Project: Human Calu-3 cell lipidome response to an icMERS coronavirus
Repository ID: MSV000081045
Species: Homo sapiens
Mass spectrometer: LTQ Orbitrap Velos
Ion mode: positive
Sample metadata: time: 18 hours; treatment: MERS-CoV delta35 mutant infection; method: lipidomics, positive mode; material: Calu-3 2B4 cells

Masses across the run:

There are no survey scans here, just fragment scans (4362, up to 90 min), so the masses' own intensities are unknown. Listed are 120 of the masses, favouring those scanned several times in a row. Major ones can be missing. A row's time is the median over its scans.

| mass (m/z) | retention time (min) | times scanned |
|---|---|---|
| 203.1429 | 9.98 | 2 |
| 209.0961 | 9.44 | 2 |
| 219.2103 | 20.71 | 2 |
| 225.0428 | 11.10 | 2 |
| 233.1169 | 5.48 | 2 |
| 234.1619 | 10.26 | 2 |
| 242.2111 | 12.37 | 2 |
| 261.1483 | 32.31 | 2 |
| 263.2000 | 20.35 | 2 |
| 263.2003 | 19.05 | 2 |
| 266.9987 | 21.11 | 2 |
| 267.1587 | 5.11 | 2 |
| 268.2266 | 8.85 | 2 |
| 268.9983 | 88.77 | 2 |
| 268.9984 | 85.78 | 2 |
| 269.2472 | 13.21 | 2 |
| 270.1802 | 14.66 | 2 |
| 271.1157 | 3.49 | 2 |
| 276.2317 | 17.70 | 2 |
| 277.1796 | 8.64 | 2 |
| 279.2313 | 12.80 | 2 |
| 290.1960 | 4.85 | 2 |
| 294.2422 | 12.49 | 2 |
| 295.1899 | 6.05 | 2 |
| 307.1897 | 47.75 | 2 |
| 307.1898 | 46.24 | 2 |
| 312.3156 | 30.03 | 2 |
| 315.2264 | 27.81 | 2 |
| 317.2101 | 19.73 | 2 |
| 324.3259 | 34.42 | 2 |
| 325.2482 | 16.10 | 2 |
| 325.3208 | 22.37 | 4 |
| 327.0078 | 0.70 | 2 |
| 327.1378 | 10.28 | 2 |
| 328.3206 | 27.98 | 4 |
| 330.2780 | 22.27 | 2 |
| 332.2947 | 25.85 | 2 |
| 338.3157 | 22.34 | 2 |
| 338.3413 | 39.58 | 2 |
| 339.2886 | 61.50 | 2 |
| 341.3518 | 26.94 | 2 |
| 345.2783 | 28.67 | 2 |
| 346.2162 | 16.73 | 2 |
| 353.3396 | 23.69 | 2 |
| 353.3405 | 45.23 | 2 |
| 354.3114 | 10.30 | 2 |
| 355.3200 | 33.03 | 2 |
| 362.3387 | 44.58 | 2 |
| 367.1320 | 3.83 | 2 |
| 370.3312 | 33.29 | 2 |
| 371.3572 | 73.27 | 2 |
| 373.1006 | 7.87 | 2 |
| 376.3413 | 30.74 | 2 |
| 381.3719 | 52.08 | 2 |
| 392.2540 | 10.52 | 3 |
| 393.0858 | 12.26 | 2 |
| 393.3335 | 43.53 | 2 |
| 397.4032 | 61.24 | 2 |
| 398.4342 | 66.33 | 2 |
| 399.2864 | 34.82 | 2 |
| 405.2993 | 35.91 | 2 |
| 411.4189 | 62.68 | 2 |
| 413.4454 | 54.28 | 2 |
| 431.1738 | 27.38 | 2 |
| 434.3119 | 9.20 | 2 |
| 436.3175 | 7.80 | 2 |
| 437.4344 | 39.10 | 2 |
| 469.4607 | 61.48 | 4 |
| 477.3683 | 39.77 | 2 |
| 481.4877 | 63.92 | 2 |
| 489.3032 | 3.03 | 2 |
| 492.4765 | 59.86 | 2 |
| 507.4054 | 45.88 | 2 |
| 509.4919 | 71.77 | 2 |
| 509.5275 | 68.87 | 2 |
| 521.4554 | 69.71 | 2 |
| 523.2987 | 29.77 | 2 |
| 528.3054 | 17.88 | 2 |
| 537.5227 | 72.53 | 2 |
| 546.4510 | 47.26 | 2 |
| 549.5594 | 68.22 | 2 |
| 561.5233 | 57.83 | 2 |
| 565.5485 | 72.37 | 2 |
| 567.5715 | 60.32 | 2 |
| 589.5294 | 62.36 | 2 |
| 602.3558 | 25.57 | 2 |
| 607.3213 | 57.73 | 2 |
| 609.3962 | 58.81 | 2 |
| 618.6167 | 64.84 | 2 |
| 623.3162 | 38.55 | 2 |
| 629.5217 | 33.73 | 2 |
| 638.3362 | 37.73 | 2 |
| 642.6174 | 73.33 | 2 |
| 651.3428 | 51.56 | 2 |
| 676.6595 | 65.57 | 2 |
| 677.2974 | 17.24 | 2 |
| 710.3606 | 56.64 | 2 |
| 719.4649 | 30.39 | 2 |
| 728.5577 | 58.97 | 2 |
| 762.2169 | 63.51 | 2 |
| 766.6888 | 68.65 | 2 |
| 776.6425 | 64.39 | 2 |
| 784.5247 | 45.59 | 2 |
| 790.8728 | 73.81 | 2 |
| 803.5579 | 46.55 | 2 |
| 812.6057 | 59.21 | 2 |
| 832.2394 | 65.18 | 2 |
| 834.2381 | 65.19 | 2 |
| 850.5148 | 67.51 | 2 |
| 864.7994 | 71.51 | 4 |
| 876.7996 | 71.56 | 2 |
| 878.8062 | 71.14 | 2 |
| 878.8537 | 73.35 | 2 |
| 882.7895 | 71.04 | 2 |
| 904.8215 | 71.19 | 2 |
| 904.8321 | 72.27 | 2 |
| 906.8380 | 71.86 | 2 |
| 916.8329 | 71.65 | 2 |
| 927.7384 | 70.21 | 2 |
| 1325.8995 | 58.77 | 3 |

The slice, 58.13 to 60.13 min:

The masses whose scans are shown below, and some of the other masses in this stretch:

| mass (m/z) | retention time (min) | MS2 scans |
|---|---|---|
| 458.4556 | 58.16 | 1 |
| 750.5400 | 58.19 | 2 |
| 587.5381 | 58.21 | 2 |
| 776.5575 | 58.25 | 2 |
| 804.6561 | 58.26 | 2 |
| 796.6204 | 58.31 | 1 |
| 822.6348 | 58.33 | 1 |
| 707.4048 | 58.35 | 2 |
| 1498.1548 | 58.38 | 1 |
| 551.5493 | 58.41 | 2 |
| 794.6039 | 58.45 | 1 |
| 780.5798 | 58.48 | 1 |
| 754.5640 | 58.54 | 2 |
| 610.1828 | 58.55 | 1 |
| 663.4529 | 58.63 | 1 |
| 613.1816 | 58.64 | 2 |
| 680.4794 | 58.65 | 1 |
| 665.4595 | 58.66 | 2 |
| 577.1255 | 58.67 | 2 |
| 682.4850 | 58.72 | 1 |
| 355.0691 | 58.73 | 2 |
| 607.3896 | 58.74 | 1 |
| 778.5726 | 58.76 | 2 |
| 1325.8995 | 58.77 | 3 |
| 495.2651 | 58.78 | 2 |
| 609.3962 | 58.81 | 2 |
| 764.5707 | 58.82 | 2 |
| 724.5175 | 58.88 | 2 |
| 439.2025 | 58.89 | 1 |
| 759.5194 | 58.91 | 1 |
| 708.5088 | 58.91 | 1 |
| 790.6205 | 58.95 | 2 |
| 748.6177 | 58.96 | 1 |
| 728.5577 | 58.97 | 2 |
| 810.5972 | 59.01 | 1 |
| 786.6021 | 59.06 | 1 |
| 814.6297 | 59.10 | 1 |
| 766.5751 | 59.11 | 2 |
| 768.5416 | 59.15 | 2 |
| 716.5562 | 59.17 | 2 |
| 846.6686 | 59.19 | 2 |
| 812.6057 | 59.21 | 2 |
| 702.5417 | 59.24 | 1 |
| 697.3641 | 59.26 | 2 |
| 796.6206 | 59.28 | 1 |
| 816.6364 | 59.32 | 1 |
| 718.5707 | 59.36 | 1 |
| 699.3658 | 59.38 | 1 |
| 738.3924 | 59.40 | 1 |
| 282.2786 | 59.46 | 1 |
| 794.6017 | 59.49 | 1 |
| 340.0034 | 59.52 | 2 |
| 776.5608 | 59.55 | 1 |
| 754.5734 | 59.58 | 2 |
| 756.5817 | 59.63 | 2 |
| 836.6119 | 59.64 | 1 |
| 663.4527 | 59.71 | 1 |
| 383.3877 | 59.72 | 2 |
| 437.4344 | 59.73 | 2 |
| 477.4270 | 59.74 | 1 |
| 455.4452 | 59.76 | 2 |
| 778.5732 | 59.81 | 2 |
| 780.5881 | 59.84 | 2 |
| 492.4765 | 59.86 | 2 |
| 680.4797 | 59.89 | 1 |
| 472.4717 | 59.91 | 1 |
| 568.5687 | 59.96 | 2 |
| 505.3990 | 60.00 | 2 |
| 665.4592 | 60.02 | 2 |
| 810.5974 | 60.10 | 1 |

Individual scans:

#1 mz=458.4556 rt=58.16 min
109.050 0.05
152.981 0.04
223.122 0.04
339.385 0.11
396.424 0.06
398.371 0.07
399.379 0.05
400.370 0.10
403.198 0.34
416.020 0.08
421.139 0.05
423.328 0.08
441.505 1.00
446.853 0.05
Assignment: Tentative composition C28H60NO3+. A better scan would help confirm this. Much of the strong signal is not assigned to this ion.

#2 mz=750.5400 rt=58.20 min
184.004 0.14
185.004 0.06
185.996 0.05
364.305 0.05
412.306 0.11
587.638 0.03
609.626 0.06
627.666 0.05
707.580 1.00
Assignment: Composition C41H78NNaO7P+; not identified further. A better scan would help confirm this. Much of the strong signal is not assigned to this ion.

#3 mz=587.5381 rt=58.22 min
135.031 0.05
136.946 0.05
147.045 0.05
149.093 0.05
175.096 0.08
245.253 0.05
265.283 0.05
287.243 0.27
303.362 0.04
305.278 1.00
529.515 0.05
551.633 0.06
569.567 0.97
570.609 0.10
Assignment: Tentative composition C39H71O3+. A better scan would help confirm this. Much of the strong signal is not assigned to this ion.

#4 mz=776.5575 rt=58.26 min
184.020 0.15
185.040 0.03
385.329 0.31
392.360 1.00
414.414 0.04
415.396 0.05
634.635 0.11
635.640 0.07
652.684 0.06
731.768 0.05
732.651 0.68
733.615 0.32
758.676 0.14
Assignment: Tentative composition C45H79NO7P+.

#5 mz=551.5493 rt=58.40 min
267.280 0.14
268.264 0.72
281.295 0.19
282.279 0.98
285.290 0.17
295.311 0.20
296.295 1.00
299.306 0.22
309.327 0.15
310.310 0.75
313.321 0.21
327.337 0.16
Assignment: [M+H]+ of C35H70N2O2; a weak lead is N-[2-(hexadecanoylamino)ethyl]heptadecanamide, CCCCCCCCCCCCCCCCC(=O)NCCNC(=O)CCCCCCCCCCCCCCC or something close to it. Estimated probability 0.57. Class: Fatty Acyls.
Peak assignments:
327.337 C20H43N2O+
313.321 C19H41N2O+
310.310 C20H40NO+
309.327 C20H41N2+
299.306 C18H39N2O+
296.295 C19H38NO+
295.311 C19H39N2+
285.290 C17H37N2O+
282.279 C18H36NO+
281.295 C18H37N2+
268.264 C17H34NO+
267.280 C17H35N2+

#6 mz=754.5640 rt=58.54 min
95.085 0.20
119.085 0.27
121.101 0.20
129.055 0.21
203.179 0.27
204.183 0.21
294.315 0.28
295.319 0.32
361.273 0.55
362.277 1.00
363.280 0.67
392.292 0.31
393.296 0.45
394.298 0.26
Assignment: Low-mass fragments fit 129.055 C6H9O3+, 121.101 C9H13+, 119.085 C9H11+, 95.085 C7H11+.

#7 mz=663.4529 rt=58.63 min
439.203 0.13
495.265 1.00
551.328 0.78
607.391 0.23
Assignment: [M+H]+ of C42H63O4P; probably Tris(2,4-di-tert-butylphenyl)phosphate, CC(C)(C)c1ccc(OP(=O)(Oc2ccc(C(C)(C)C)cc2C(C)(C)C)Oc2ccc(C(C)(C)C)cc2C(C)(C)C)c(C(C)(C)C)c1 or a near isomer. Estimated probability 0.75. Class: Organic phosphoric acids and derivatives.
Peak assignments:
607.391 C38H56O4P+ loss of C4H8
551.328 C34H48O4P+
495.265 C30H40O4P+
439.203 C26H32O4P+
Possible structures for C42H63O4P [M+H]+ (probability):
Tris(2,4-di-tert-butylphenyl)phosphate, CC(C)(C)c1ccc(OP(=O)(Oc2ccc(C(C)(C)C)cc2C(C)(C)C)Oc2ccc(C(C)(C)C)cc2C(C)(C)C)c(C(C)(C)C)c1 40%
tris(3,5-ditert-butylphenyl) phosphate, CC(C)(C)c1cc(OP(=O)(Oc2cc(C(C)(C)C)cc(C(C)(C)C)c2)Oc2cc(C(C)(C)C)cc(C(C)(C)C)c2)cc(C(C)(C)C)c1 4%
other 56%

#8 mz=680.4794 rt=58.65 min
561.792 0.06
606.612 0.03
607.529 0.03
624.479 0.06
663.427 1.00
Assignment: Composition C42H67NO4P+; not identified further. Another ion of the same compound would help confirm this. Much of the strong signal is not assigned to this ion.

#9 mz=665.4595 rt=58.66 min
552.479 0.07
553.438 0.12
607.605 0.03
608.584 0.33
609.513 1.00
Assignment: Composition C42H64O4P+; not identified further. What was isolated is the M+2 isotope of that ion.

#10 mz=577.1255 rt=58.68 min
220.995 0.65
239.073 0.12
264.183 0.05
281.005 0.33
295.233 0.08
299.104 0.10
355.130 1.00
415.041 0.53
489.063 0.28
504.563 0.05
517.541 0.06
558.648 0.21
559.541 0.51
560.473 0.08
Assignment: Reads as siloxane background ion. A better scan would help confirm this. Estimated probability 0.93.

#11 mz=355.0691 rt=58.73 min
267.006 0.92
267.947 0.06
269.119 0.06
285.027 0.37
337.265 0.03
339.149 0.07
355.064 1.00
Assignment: Reads as siloxane background ion. A better scan would help confirm this. Estimated probability 0.93.

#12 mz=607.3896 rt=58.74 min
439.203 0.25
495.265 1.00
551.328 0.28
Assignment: Ion C38H56O4P+, likely [M+H]+ of C38H55O4P; structure open. Estimated probability 0.88. Class: Organic phosphoric acids and derivatives.
Peak assignments:
551.328 C34H48O4P+ loss of C4H8
495.265 C30H40O4P+
439.203 C26H32O4P+
Possible structures for C38H55O4P [M+H]+ (probability):
CC(C)(C)c1ccc(OP(=O)(Oc2ccc(C(C)(C)C)cc2C(C)(C)C)Oc2ccc(C(C)(C)C)cc2C(C)(C)C)cc1 (in silico) 16%
(2-tert-butylphenyl) bis(2,4-ditert-butylphenyl) phosphate, CC(C)(C)c1ccc(OP(=O)(Oc2ccccc2C(C)(C)C)Oc2ccc(C(C)(C)C)cc2C(C)(C)C)c(C(C)(C)C)c1 4%
other 80%

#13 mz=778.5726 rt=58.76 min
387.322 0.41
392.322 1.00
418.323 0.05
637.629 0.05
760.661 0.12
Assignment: Tentative composition C45H81NO7P+. A better scan would help confirm this.

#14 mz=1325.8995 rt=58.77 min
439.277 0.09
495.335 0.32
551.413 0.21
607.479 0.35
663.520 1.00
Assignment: Composition C84H127O8P2+; not identified further. Another ion of the same compound would help confirm this. Much of the strong signal is not assigned to this ion.

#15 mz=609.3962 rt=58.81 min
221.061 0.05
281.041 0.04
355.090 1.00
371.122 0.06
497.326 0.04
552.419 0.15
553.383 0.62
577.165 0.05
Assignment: Tentative composition C38H56O4P+. What was isolated is the M+2 isotope of that ion.

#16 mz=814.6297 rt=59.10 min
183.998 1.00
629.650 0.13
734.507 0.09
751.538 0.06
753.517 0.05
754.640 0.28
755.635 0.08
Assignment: Tentative composition C46H89NO8P+. A better scan would help confirm this. Much of the strong signal is not assigned to this ion.

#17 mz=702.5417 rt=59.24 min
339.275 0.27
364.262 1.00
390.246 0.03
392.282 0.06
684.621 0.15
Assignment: Tentative composition C39H77NO7P+. Estimated probability 0.81. Class: Glycerophospholipids.

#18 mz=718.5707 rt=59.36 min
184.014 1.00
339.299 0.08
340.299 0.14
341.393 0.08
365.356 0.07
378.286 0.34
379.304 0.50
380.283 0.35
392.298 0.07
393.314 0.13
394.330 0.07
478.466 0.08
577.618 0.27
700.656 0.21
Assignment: Tentative composition C40H81NO7P+. A better scan would help confirm this.

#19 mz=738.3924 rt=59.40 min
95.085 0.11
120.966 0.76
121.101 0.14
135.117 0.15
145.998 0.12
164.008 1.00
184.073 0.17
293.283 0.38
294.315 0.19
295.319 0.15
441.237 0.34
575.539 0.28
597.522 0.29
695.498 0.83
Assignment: Low-mass fragments fit 135.117 C10H15+, 121.101 C9H13+, 95.085 C7H11+.

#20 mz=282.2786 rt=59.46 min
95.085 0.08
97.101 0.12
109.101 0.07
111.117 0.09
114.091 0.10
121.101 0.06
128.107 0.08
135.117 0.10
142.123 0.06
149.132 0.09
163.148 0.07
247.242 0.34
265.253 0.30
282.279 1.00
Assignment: A weak lead: FA 18:1 amide, C18H35NO, [M+H]+. Estimated probability 0.61.
Peak assignments:
282.279 C18H36NO+ (precursor)
265.253 C18H33O+ loss of NH3
247.242 C18H31+ loss of H2O + NH3
149.132 C11H17+
142.123 C8H16NO+
135.117 C10H15+
128.107 C7H14NO+
121.101 C9H13+
114.091 C6H12NO+
111.117 C8H15+
109.101 C8H13+
97.101 C7H13+
95.085 C7H11+

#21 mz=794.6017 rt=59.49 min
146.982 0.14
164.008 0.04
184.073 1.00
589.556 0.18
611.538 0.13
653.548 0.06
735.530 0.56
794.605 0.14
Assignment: Likely the lipid PC O-38:5 (C46H84NO7P, [M+H]+). A better scan would help confirm this. Estimated probability 0.75.
Peak assignments:
794.605 C46H85NO7P+ (precursor)
735.530 C43H76O7P+ loss of C3H9N
611.538 C41H71O3+
589.556 C39H73O3+
184.073 C5H15NO4P+

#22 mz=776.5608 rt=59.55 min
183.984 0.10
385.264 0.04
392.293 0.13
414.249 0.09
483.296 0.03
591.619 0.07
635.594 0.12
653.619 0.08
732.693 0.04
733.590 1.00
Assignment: Tentative composition C45H79NO7P+. A better scan would help confirm this.

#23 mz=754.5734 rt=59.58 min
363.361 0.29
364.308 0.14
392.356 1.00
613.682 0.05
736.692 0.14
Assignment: Composition C43H81NO7P+; not identified further. Estimated probability 0.96. Class: Glycerophospholipids. A better scan would help confirm this.
Peak assignments:
363.361 C25H47O+

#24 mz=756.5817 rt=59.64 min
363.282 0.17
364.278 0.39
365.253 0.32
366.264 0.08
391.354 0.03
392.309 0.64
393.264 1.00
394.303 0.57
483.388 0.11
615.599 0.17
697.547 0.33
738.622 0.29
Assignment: Tentative composition C43H81NO7P+. What was isolated is the M+2 isotope of that ion.

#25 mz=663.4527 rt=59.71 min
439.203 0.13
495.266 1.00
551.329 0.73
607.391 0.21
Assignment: [M+H]+ of C42H63O4P; probably Tris(2,4-di-tert-butylphenyl)phosphate, CC(C)(C)c1ccc(OP(=O)(Oc2ccc(C(C)(C)C)cc2C(C)(C)C)Oc2ccc(C(C)(C)C)cc2C(C)(C)C)c(C(C)(C)C)c1 or a near isomer. Estimated probability 0.75. Class: Organic phosphoric acids and derivatives.
Peak assignments:
607.391 C38H56O4P+ loss of C4H8
551.329 C34H48O4P+
495.266 C30H40O4P+
439.203 C26H32O4P+
Possible structures for C42H63O4P [M+H]+ (probability):
Tris(2,4-di-tert-butylphenyl)phosphate, CC(C)(C)c1ccc(OP(=O)(Oc2ccc(C(C)(C)C)cc2C(C)(C)C)Oc2ccc(C(C)(C)C)cc2C(C)(C)C)c(C(C)(C)C)c1 40%
tris(3,5-ditert-butylphenyl) phosphate, CC(C)(C)c1cc(OP(=O)(Oc2cc(C(C)(C)C)cc(C(C)(C)C)c2)Oc2cc(C(C)(C)C)cc(C(C)(C)C)c2)cc(C(C)(C)C)c1 4%
other 56%

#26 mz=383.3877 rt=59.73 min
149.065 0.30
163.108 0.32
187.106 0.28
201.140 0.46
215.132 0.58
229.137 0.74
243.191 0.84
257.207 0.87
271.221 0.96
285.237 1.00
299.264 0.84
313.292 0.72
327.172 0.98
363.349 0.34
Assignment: Tentative composition C25H51O2+. A better scan would help confirm this. Much of the strong signal is not assigned to this ion.

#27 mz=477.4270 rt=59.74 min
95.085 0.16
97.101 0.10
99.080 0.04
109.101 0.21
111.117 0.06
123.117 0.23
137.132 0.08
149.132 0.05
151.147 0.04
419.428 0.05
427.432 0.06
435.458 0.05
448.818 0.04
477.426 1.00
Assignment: Tentative composition C29H58NaO3+. Another ion of the same compound would help confirm this. Estimated probability 0.73.
Peak assignments:
477.426 C29H58NaO3+ (precursor)
151.147 C11H19+
149.132 C11H17+
137.132 C10H17+
123.117 C9H15+
111.117 C8H15+
109.101 C8H13+
99.080 C6H11O+
97.101 C7H13+
95.085 C7H11+

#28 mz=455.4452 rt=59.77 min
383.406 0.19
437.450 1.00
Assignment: Tentative composition C29H59O3+. A better scan would help confirm this. Much of the strong signal is not assigned to this ion.

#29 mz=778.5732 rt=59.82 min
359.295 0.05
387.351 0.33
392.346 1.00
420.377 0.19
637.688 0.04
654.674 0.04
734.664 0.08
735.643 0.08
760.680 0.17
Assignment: Composition C45H81NO7P+; not identified further. A better scan would help confirm this.

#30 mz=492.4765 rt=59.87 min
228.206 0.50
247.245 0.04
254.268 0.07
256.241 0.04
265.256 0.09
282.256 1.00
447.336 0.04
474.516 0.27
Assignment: Composition C32H62NO2+; not identified further. A better scan would help confirm this. Estimated probability 0.97.

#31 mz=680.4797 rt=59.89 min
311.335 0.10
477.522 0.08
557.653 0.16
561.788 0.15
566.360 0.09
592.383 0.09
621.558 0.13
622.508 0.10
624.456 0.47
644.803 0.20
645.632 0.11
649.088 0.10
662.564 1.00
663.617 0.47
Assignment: Tentative composition C42H67NO4P+. Another ion of the same compound would help confirm this.

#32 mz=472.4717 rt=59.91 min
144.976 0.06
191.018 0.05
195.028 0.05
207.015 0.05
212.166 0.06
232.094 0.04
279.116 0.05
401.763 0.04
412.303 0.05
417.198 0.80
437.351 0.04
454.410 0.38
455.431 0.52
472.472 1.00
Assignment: Tentative composition C29H62NO3+. A better scan would help confirm this.

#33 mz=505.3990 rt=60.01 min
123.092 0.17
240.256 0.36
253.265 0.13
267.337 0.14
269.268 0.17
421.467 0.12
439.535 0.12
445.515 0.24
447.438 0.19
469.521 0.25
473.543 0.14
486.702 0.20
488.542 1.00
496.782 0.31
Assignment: Tentative composition C30H53N2O4+. A better scan would help confirm this.

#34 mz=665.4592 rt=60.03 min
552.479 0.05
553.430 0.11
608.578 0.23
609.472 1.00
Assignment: Tentative composition C42H64O4P+. What was isolated is the M+2 isotope of that ion.

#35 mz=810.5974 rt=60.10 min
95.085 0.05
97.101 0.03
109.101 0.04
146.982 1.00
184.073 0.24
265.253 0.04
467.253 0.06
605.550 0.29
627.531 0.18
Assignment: Low-mass fragments fit 95.085 C7H11+. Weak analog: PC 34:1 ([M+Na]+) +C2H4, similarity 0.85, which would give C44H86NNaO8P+.

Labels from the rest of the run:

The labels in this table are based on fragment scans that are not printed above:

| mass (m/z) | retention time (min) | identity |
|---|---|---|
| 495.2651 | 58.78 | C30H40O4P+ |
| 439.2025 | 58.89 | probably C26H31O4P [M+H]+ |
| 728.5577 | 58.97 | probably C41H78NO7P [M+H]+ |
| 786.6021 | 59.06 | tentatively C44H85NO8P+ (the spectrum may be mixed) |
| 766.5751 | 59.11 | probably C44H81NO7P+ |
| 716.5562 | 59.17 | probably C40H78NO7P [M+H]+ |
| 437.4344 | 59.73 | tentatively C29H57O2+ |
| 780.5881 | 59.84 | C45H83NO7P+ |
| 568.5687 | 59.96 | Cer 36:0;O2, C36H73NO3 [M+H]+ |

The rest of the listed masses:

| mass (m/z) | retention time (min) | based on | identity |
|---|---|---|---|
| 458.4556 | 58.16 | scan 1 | tentatively C28H60NO3+ (the spectrum may be mixed) |
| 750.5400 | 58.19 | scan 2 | probably C41H78NNaO7P+ (the spectrum may be mixed) |
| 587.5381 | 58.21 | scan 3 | tentatively C39H71O3+ (the spectrum may be mixed) |
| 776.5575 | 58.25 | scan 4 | tentatively C45H79NO7P+ |
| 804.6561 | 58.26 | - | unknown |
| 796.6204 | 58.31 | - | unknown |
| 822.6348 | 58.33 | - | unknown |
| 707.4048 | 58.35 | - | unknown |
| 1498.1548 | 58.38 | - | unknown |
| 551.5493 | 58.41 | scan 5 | tentatively N-[2-(hexadecanoylamino)ethyl]heptadecanamide or an isomer, C35H70N2O2 [M+H]+, usually a lab contaminant |
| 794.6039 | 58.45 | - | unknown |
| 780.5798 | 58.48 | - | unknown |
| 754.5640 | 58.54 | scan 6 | unknown |
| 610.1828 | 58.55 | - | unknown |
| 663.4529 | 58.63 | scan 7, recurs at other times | likely Tris(2,4-di-tert-butylphenyl)phosphate or an isomer, C42H63O4P [M+H]+, usually a lab contaminant (perhaps background, or a peak's tail) |
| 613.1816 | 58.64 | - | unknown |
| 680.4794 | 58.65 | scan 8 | probably C42H67NO4P+ (the spectrum may be mixed) |
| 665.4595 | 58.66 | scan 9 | perhaps an isotope peak of C42H64O4P+ |
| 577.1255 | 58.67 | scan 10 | probably a siloxane background ion |
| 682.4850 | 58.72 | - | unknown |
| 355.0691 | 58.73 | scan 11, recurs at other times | probably a siloxane background ion (perhaps background, or a peak's tail) |
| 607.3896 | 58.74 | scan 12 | probably C38H55O4P [M+H]+ |
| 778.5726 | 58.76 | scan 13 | tentatively C45H81NO7P+ |
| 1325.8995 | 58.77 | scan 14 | probably C84H127O8P2+ (the spectrum may be mixed) |
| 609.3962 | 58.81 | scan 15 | perhaps an isotope peak of C38H56O4P+ |
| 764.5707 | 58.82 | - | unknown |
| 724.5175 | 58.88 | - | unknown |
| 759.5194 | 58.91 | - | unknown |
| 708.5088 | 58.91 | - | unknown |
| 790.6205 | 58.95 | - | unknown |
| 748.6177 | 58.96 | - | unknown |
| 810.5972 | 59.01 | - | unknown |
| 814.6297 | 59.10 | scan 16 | tentatively C46H89NO8P+ (the spectrum may be mixed) |
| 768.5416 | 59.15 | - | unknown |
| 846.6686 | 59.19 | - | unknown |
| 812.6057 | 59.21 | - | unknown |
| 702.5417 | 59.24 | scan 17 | tentatively C39H77NO7P+ |
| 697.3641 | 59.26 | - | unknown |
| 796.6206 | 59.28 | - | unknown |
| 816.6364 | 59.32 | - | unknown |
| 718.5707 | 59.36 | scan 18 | tentatively C40H81NO7P+ |
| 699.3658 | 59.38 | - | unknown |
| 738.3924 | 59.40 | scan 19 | unknown |
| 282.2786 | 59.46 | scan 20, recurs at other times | tentatively FA 18:1 amide, C18H35NO [M+H]+, usually a lab contaminant (perhaps background, or a peak's tail) |
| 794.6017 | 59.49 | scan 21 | likely PC O-38:5, C46H84NO7P [M+H]+ |
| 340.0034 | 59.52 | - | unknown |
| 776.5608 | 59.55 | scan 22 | tentatively C45H79NO7P+ |
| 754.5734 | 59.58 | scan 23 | probably C43H81NO7P+ |
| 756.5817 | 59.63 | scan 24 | perhaps an isotope peak of C43H81NO7P+ |
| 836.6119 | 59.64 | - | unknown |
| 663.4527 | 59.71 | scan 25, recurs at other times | likely Tris(2,4-di-tert-butylphenyl)phosphate or an isomer, C42H63O4P [M+H]+, usually a lab contaminant (perhaps background, or a peak's tail) |
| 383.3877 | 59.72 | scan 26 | tentatively C25H51O2+ (the spectrum may be mixed) |
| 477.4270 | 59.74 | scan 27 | tentatively C29H58NaO3+ |
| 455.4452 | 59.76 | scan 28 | tentatively C29H59O3+ (the spectrum may be mixed) |
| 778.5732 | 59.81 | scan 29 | probably C45H81NO7P+ |
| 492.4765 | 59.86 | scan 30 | probably C32H62NO2+ |
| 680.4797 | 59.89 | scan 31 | tentatively C42H67NO4P+ |
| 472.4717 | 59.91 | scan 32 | tentatively C29H62NO3+ |
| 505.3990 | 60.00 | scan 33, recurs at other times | tentatively C30H53N2O4+ (perhaps background, or a peak's tail) |
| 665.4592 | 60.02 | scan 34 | perhaps an isotope peak of C42H64O4P+ |
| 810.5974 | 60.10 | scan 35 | unknown |